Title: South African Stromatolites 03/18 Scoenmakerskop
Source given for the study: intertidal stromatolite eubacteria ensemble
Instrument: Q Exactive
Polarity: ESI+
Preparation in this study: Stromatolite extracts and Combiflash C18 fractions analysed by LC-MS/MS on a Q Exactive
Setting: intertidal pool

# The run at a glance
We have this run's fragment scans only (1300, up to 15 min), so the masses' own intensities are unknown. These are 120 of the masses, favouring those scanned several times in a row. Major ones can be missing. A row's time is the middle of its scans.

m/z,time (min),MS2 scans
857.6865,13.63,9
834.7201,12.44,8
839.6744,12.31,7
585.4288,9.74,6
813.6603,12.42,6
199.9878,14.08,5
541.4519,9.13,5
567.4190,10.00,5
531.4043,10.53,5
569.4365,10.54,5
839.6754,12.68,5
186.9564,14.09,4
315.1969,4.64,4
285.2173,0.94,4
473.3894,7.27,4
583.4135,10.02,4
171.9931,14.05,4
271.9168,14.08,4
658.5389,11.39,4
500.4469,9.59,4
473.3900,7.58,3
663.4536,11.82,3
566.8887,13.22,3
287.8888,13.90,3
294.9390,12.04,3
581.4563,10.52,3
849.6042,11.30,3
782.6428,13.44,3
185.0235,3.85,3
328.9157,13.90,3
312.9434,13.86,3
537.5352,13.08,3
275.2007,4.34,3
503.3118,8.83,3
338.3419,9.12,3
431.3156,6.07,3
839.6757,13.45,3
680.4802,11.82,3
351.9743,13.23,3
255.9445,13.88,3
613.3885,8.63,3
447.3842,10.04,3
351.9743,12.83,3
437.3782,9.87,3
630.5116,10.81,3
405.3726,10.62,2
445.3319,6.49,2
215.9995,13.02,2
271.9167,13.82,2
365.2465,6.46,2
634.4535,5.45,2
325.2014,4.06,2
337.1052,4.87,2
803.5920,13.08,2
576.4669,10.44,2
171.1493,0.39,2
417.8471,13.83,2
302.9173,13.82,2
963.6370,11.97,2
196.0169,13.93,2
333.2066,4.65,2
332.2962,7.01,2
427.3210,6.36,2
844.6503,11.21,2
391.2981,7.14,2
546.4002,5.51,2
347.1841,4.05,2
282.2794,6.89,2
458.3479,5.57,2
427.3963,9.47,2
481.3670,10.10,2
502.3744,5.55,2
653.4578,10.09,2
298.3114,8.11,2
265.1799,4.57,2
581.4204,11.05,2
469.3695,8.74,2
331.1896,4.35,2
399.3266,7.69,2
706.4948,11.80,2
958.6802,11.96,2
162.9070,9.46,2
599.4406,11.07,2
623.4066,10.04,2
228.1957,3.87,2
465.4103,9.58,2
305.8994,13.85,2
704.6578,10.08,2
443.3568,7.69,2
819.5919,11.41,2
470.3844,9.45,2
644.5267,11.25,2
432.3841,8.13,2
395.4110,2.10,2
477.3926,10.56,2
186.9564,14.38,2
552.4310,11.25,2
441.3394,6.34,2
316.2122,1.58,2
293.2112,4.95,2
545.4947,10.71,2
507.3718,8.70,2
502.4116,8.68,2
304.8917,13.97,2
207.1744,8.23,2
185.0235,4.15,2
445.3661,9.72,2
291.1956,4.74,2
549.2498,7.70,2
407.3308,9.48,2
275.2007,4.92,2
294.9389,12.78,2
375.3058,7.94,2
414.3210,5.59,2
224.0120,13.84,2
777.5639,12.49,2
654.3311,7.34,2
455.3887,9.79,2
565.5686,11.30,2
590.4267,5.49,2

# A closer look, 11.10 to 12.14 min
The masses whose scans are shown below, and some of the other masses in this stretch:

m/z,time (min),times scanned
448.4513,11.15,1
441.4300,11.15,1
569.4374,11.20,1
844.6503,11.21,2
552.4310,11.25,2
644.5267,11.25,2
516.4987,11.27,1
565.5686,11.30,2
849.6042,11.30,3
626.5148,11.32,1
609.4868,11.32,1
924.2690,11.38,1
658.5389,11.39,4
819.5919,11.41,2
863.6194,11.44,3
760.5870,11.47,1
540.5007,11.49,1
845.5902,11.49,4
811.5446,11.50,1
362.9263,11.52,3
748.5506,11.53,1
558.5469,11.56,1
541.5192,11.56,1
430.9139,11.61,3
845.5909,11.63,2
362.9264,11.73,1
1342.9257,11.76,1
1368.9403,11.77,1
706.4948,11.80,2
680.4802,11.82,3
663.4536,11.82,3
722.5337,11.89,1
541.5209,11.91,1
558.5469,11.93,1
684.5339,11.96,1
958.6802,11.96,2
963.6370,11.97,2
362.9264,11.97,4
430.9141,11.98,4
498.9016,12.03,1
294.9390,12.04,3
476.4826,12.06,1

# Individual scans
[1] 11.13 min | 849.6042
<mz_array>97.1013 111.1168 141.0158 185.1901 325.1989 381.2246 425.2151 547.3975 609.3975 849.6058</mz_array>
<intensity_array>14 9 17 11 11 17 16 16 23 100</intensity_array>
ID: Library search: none. No confident formula. By mass alone: 111.1168 C8H15+, 97.1013 C7H13+.

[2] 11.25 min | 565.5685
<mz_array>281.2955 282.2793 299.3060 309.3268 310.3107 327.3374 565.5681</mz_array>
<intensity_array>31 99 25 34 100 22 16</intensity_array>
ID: [M+H]+ of C36H72N2O2; probably N-[2-(hexadecanoylamino)ethyl]octadecanamide, CCCCCCCCCCCCCCCCCC(=O)NCCNC(=O)CCCCCCCCCCCCCCC or a near isomer. Class: Fatty Acyls.
Peak assignments: 565.5681 = C36H73N2O2+ (precursor); 327.3374 = C20H43N2O+; 310.3107 = C20H40NO+; 309.3268 = C20H41N2+; 299.3060 = C18H39N2O+; 282.2793 = C18H36NO+; 281.2955 = C18H37N2+

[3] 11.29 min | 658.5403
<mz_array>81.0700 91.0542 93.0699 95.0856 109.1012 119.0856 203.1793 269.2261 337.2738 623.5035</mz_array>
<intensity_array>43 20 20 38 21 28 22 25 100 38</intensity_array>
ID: DG 18:2_20:4, C41H68O5, [M+NH4]+; diacylglycerol by its class-specific fragments.
Peak assignments: 623.5035 = C41H67O4+; 337.2738 = C21H37O3+; 269.2261 = C20H29+; 203.1793 = C15H23+; 119.0856 = C9H11+; 109.1012 = C8H13+; 95.0856 = C7H11+; 93.0699 = C7H9+; 91.0542 = C7H7+; 81.0700 = C6H9+

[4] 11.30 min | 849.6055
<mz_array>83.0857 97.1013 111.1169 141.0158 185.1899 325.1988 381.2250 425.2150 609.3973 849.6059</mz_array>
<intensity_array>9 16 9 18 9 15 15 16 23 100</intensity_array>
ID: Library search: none. No confident formula. By mass alone: 111.1169 C8H15+, 97.1013 C7H13+, 83.0857 C6H11+.

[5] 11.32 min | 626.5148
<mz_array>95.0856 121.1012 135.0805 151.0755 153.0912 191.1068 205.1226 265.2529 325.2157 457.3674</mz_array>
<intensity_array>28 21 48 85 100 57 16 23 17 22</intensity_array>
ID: Likely formula C40H64O4 ([M+NH4]+, ion C40H68NO4+).
Peak assignments: 457.3674 = C30H49O3+; 325.2157 = C22H29O2+; 265.2529 = C18H33O+; 205.1226 = C13H17O2+; 191.1068 = C12H15O2+; 153.0912 = C9H13O2+; 151.0755 = C9H11O2+; 135.0805 = C9H11O+; 121.1012 = C9H13+; 95.0856 = C7H11+

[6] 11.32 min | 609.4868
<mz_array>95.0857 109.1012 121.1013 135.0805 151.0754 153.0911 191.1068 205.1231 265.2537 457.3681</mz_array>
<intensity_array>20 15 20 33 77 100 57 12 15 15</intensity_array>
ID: Elutes with scan 5, and together they fit one molecule, C40H64O4, as [M+NH4]+ there and [M+H]+ here. So this ion is probably C40H65O4+.
Peak assignments: 457.3681 = C30H49O3+; 265.2537 = C18H33O+; 205.1231 = C13H17O2+; 191.1068 = C12H15O2+; 153.0911 = C9H13O2+; 151.0754 = C9H11O2+; 135.0805 = C9H11O+; 121.1013 = C9H13+; 109.1012 = C8H13+; 95.0857 = C7H11+

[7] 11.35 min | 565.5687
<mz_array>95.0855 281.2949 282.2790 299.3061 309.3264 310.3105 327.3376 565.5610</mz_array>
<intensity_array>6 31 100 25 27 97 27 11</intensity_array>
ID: [M+H]+ of C36H72N2O2; probably N-[2-(hexadecanoylamino)ethyl]octadecanamide, CCCCCCCCCCCCCCCCCC(=O)NCCNC(=O)CCCCCCCCCCCCCCC or a near isomer. Class: Fatty Acyls.
Peak assignments: 565.5610 = C36H73N2O2+ (precursor); 327.3376 = C20H43N2O+; 310.3105 = C20H40NO+; 309.3264 = C20H41N2+; 299.3061 = C18H39N2O+; 282.2790 = C18H36NO+; 281.2949 = C18H37N2+; 95.0855 = C7H11+

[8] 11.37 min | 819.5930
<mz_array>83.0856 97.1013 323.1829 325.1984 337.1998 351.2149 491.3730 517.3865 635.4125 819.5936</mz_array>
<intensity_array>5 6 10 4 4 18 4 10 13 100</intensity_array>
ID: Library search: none. No confident formula. By mass alone: 97.1013 C7H13+, 83.0856 C6H11+.

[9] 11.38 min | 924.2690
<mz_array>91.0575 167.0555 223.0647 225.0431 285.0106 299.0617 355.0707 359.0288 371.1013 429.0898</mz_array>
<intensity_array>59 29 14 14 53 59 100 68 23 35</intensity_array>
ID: Likely siloxane background ion.

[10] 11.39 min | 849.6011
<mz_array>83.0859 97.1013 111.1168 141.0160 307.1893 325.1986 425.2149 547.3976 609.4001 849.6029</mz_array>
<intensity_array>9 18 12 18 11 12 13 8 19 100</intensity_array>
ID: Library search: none. No confident formula. By mass alone: 111.1168 C8H15+, 97.1013 C7H13+, 83.0859 C6H11+.

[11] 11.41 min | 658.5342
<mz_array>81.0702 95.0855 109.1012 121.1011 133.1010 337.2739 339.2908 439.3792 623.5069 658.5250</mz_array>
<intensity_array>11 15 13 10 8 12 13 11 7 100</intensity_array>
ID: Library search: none. No confident formula. By mass alone: 133.1010 C10H13+, 121.1011 C9H13+, 109.1012 C8H13+, 95.0855 C7H11+, 81.0702 C6H9+.

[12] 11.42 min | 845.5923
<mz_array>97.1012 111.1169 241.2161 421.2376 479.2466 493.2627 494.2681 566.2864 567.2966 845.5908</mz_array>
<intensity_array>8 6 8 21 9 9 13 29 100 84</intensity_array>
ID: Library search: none. No confident formula. By mass alone: 111.1169 C8H15+, 97.1012 C7H13+.

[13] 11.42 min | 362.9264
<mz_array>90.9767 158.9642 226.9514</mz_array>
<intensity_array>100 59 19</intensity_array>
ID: Likely salt cluster ion.

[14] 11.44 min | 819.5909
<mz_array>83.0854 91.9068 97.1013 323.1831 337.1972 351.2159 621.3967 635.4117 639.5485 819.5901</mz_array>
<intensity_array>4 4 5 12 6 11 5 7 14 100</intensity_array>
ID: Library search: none. No confident formula. By mass alone: 97.1013 C7H13+, 83.0854 C6H11+.

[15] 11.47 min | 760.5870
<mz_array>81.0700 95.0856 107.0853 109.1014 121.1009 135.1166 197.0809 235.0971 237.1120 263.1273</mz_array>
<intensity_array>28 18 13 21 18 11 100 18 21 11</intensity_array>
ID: Tentative composition C49H78NO5+. This spectrum alone may not be enough to confirm it.
Peak assignments: 263.1273 = C15H19O4+; 237.1120 = C13H17O4+; 235.0971 = C13H15O4+; 197.0809 = C10H13O4+; 135.1166 = C10H15+; 121.1009 = C9H13+; 109.1014 = C8H13+; 107.0853 = C8H11+; 95.0856 = C7H11+; 81.0700 = C6H9+

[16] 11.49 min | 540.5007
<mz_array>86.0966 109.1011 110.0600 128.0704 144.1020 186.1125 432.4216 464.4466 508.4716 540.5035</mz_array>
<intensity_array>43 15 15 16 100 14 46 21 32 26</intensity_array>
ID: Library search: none. Tentative formulas, best first: C33H66NO4+ 0.75. Under C33H66NO4+: assigned ions: 508.4716 C32H62NO3+, 464.4466 C30H58NO2+, 186.1125 C9H16NO3+, 109.1011 C8H13+.

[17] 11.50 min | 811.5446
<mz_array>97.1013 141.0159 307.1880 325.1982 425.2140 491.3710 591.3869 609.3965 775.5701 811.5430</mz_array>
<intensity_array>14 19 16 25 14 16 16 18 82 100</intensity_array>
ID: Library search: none. No confident formula. Precursor loses HCl to 775.5701. By mass alone: 97.1013 C7H13+.

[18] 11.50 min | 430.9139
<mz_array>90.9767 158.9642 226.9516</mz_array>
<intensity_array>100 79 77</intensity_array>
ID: Likely salt cluster ion.

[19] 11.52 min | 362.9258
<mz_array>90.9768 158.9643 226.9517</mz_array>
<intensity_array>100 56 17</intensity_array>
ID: Likely salt cluster ion.

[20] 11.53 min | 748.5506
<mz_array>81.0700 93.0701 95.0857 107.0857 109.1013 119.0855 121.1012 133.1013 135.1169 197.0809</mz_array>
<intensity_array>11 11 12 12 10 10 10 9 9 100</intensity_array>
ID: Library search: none. Tentative formulas, best first: C40H79NO9P+ 0.67; C47H74NO6+ 0.29. Top candidate: [M+H]+ of C40H78NO9P. Under C40H79NO9P+: assigned ions: 197.0809 C10H13O4+, 135.1169 C10H15+, 133.1013 C10H13+, 121.1012 C9H13+, 119.0855 C9H11+, 109.1013 C8H13+, 107.0857 C8H11+, 95.0857 C7H11+, 93.0701 C7H9+, 81.0700 C6H9+.

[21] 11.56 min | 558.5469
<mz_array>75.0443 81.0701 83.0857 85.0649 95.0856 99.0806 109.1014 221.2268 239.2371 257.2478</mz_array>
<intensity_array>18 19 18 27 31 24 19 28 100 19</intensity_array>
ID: Ion formula C34H72NO4+; adduct and structure open. This ion alone may not settle the call.
Peak assignments: 257.2478 = C16H33O2+; 239.2371 = C16H31O+; 221.2268 = C16H29+; 109.1014 = C8H13+; 99.0806 = C6H11O+; 95.0856 = C7H11+; 85.0649 = C5H9O+; 83.0857 = C6H11+; 81.0701 = C6H9+; 75.0443 = C3H7O2+

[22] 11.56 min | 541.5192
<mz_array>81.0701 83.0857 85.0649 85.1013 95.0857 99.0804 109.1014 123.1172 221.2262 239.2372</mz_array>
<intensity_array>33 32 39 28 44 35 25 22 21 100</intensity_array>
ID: Ion formula C34H69O4+; adduct and structure open.
Peak assignments: 239.2372 = C16H31O+; 221.2262 = C16H29+; 123.1172 = C9H15+; 109.1014 = C8H13+; 99.0804 = C6H11O+; 95.0857 = C7H11+; 85.1013 = C6H13+; 85.0649 = C5H9O+; 83.0857 = C6H11+; 81.0701 = C6H9+

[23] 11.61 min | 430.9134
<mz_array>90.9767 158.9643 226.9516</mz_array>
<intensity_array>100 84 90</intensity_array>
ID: Likely salt cluster ion.

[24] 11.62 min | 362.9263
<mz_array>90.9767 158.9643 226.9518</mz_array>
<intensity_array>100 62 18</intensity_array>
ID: Likely salt cluster ion.

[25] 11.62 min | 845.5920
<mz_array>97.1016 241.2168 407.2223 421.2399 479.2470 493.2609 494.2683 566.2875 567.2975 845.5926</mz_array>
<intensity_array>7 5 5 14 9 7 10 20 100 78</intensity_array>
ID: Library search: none. No confident formula. By mass alone: 97.1016 C7H13+.

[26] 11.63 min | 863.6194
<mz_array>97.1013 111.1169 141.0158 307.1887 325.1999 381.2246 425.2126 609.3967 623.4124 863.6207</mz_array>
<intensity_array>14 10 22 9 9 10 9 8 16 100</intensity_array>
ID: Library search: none. No confident formula. By mass alone: 111.1169 C8H15+, 97.1013 C7H13+.

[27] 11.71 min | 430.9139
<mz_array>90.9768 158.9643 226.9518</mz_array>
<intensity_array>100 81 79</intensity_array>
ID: Likely salt cluster ion.

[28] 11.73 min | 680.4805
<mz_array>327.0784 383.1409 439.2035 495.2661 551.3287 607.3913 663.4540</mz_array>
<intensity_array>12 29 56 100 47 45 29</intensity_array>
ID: [M+NH4]+ of C42H63O4P, probably Tris(2,4-di-tert-butylphenyl)phosphate, CC(C)(C)c1ccc(OP(=O)(Oc2ccc(C(C)(C)C)cc2C(C)(C)C)Oc2ccc(C(C)(C)C)cc2C(C)(C)C)c(C(C)(C)C)c1. Class: Organic phosphoric acids and derivatives.
Peak assignments: 663.4540 = C42H64O4P+; 607.3913 = C38H56O4P+; 551.3287 = C34H48O4P+; 495.2661 = C30H40O4P+; 439.2035 = C26H32O4P+; 383.1409 = C22H24O4P+; 327.0784 = C18H16O4P+
Ranked candidates for C42H63O4P [M+NH4]+: Tris(2,4-di-tert-butylphenyl)phosphate, CC(C)(C)c1ccc(OP(=O)(Oc2ccc(C(C)(C)C)cc2C(C)(C)C)Oc2ccc(C(C)(C)C)cc2C(C)(C)C)c(C(C)(C)C)c1, p=84%; not listed, p=16%

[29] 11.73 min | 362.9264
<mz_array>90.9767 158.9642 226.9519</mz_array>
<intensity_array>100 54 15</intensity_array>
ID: Likely salt cluster ion.

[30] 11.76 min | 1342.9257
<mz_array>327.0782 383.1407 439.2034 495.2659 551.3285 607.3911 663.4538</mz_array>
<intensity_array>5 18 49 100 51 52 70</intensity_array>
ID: Elutes with scan 28, and together they fit one molecule, C42H63O4P, as [M+NH4]+ there and [2M+NH4]+ here. That would make the ion C84H130NO8P2+.

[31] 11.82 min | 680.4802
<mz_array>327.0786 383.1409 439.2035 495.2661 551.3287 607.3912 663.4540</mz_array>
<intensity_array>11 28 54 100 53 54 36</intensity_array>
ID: [M+NH4]+ of C42H63O4P, probably Tris(2,4-di-tert-butylphenyl)phosphate, CC(C)(C)c1ccc(OP(=O)(Oc2ccc(C(C)(C)C)cc2C(C)(C)C)Oc2ccc(C(C)(C)C)cc2C(C)(C)C)c(C(C)(C)C)c1. Class: Organic phosphoric acids and derivatives.
Peak assignments: 663.4540 = C42H64O4P+; 607.3912 = C38H56O4P+; 551.3287 = C34H48O4P+; 495.2661 = C30H40O4P+; 439.2035 = C26H32O4P+; 383.1409 = C22H24O4P+; 327.0786 = C18H16O4P+
Ranked candidates for C42H63O4P [M+NH4]+: Tris(2,4-di-tert-butylphenyl)phosphate, CC(C)(C)c1ccc(OP(=O)(Oc2ccc(C(C)(C)C)cc2C(C)(C)C)Oc2ccc(C(C)(C)C)cc2C(C)(C)C)c(C(C)(C)C)c1, p=84%; not listed, p=16%

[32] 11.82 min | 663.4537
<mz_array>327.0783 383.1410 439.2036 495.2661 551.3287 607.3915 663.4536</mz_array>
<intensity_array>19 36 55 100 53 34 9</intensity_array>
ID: Appears at about the same time as scan 28, and the two masses fit one molecule, C42H63O4P, as [M+NH4]+ there and [M+H]+ here. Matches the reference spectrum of Tris(2,4-di-tert-butylphenyl)phosphate. Formula C42H63O4P, ion [M+H]+, structure CC(C)(C)c1ccc(OP(=O)(Oc2ccc(C(C)(C)C)cc2C(C)(C)C)Oc2ccc(C(C)(C)C)cc2C(C)(C)C)c(C(C)(C)C)c1. Class: Organic phosphoric acids and derivatives.
Peak assignments: 663.4536 = C42H64O4P+ (precursor); 607.3915 = C38H56O4P+; 551.3287 = C34H48O4P+; 495.2661 = C30H40O4P+; 439.2036 = C26H32O4P+; 383.1410 = C22H24O4P+

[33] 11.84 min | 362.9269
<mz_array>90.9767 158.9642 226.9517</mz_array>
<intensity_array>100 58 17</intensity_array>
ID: Likely salt cluster ion.

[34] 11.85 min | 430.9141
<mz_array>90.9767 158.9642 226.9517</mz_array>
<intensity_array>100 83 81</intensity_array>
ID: Likely salt cluster ion.

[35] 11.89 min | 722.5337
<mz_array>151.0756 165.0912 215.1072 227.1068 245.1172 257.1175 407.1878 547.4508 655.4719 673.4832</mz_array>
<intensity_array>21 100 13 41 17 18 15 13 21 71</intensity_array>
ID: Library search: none. Tentative formulas, best first: C38H77NO9P+ 0.72. Top candidate: [M+H]+ of C38H76NO9P. Under C38H77NO9P+: assigned product ions: 673.4832 C37H70O8P+, 655.4719 C37H68O7P+, 547.4508 C31H64O5P+, 257.1175 C16H17O3+, 245.1172 C15H17O3+, 227.1068 C15H15O2+, 215.1072 C14H15O2+, 165.0912 C10H13O2+, 151.0756 C9H11O2+.

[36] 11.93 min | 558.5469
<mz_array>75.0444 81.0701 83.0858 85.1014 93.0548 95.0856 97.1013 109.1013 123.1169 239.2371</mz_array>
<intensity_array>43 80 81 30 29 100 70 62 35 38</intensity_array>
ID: Tentative composition C34H72NO4+. This ion alone may not settle the call.
Peak assignments: 239.2371 = C16H31O+; 123.1169 = C9H15+; 109.1013 = C8H13+; 97.1013 = C7H13+; 95.0856 = C7H11+; 93.0548 = C3H9O3+; 85.1014 = C6H13+; 83.0858 = C6H11+; 81.0701 = C6H9+; 75.0444 = C3H7O2+

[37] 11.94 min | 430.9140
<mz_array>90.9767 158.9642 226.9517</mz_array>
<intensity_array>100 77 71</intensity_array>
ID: Likely salt cluster ion.

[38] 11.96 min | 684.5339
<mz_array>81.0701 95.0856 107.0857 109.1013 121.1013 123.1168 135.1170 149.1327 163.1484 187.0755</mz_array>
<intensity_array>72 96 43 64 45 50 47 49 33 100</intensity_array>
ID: Likely formula C46H66O3 ([M+NH4]+, ion C46H70NO3+). Class: Prenol lipids.
Peak assignments: 187.0755 = C12H11O2+; 163.1484 = C12H19+; 149.1327 = C11H17+; 135.1170 = C10H15+; 123.1168 = C9H15+; 121.1013 = C9H13+; 109.1013 = C8H13+; 107.0857 = C8H11+; 95.0856 = C7H11+; 81.0701 = C6H9+

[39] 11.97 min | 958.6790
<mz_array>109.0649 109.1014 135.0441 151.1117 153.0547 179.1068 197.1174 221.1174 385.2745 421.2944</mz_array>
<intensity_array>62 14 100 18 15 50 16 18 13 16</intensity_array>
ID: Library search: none. No confident formula. By mass alone: 153.0547 C8H9O3+, 109.1014 C8H13+, 109.0649 C7H9O+.

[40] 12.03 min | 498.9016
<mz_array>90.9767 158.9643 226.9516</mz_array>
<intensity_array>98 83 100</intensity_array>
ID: Likely salt cluster ion.

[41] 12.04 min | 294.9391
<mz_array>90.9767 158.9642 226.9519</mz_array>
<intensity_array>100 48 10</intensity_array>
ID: Likely salt cluster ion.

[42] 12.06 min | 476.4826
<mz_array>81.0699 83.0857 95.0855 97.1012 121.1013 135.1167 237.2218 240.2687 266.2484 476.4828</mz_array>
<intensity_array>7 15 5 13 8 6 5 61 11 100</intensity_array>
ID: Tentative composition C32H62NO+.
Peak assignments: 476.4828 = C32H62NO+ (precursor); 266.2484 = C17H32NO+; 240.2687 = C16H34N+; 237.2218 = C16H29O+; 135.1167 = C10H15+; 121.1013 = C9H13+; 97.1012 = C7H13+; 95.0855 = C7H11+; 83.0857 = C6H11+; 81.0699 = C6H9+

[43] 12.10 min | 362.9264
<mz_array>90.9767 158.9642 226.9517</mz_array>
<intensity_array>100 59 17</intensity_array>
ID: Likely salt cluster ion.

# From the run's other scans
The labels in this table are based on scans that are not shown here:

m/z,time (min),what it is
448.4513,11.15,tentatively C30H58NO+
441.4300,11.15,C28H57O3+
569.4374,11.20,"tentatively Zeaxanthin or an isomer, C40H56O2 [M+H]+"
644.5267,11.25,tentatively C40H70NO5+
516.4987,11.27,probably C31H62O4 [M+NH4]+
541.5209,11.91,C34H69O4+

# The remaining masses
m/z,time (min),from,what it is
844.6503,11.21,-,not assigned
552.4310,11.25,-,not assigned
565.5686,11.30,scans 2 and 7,"likely N-[2-(hexadecanoylamino)ethyl]octadecanamide or an isomer, C36H72N2O2 [M+H]+, usually a lab contaminant"
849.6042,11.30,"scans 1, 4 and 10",not assigned
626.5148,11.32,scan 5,probably C40H64O4 [M+NH4]+
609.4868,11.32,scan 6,tentatively C40H65O4+
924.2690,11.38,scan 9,probably a siloxane background ion
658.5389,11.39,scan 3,"DG 18:2_20:4, C41H68O5 [M+NH4]+"
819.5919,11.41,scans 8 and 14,not assigned
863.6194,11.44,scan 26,not assigned
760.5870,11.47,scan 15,tentatively C49H78NO5+
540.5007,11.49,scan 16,not assigned
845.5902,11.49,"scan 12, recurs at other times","not assigned (perhaps background, or a peak's tail)"
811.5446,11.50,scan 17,not assigned
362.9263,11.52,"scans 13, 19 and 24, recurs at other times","probably a salt cluster ion (perhaps background, or a peak's tail)"
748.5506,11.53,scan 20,not assigned
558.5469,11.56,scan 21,probably C34H72NO4+
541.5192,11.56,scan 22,C34H69O4+
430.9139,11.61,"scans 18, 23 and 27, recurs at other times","probably a salt cluster ion (perhaps background, or a peak's tail)"
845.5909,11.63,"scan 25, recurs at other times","not assigned (perhaps background, or a peak's tail)"
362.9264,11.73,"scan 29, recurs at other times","probably a salt cluster ion (perhaps background, or a peak's tail)"
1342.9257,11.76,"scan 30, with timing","probably [2M+NH4]+ of the molecule that gives 663.4536 (putatively Tris(2,4-di-tert-butylphenyl)phosphate), usually a lab contaminant"
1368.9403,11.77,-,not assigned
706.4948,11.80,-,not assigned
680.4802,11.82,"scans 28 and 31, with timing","probably [M+NH4]+ of the molecule that gives 663.4536 (putatively Tris(2,4-di-tert-butylphenyl)phosphate), usually a lab contaminant"
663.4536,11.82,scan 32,"putatively Tris(2,4-di-tert-butylphenyl)phosphate, C42H63O4P [M+H]+, usually a lab contaminant"
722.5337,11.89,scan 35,not assigned
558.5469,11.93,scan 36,tentatively C34H72NO4+
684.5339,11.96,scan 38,probably C46H66O3 [M+NH4]+
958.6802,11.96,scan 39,not assigned
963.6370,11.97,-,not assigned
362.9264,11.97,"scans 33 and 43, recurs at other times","probably a salt cluster ion (perhaps background, or a peak's tail)"
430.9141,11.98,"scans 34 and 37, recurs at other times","probably a salt cluster ion (perhaps background, or a peak's tail)"
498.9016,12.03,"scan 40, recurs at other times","probably a salt cluster ion (perhaps background, or a peak's tail)"
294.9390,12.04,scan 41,probably a salt cluster ion
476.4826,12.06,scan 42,tentatively C32H62NO+

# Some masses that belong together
- At 11.82 min, 3 masses probably come from one molecule, putatively Tris(2,4-di-tert-butylphenyl)phosphate (C42H63O4P), usually a lab contaminant: 663.4536 [M+H]+, 680.4802 [M+NH4]+ and 1342.9257 [2M+NH4]+.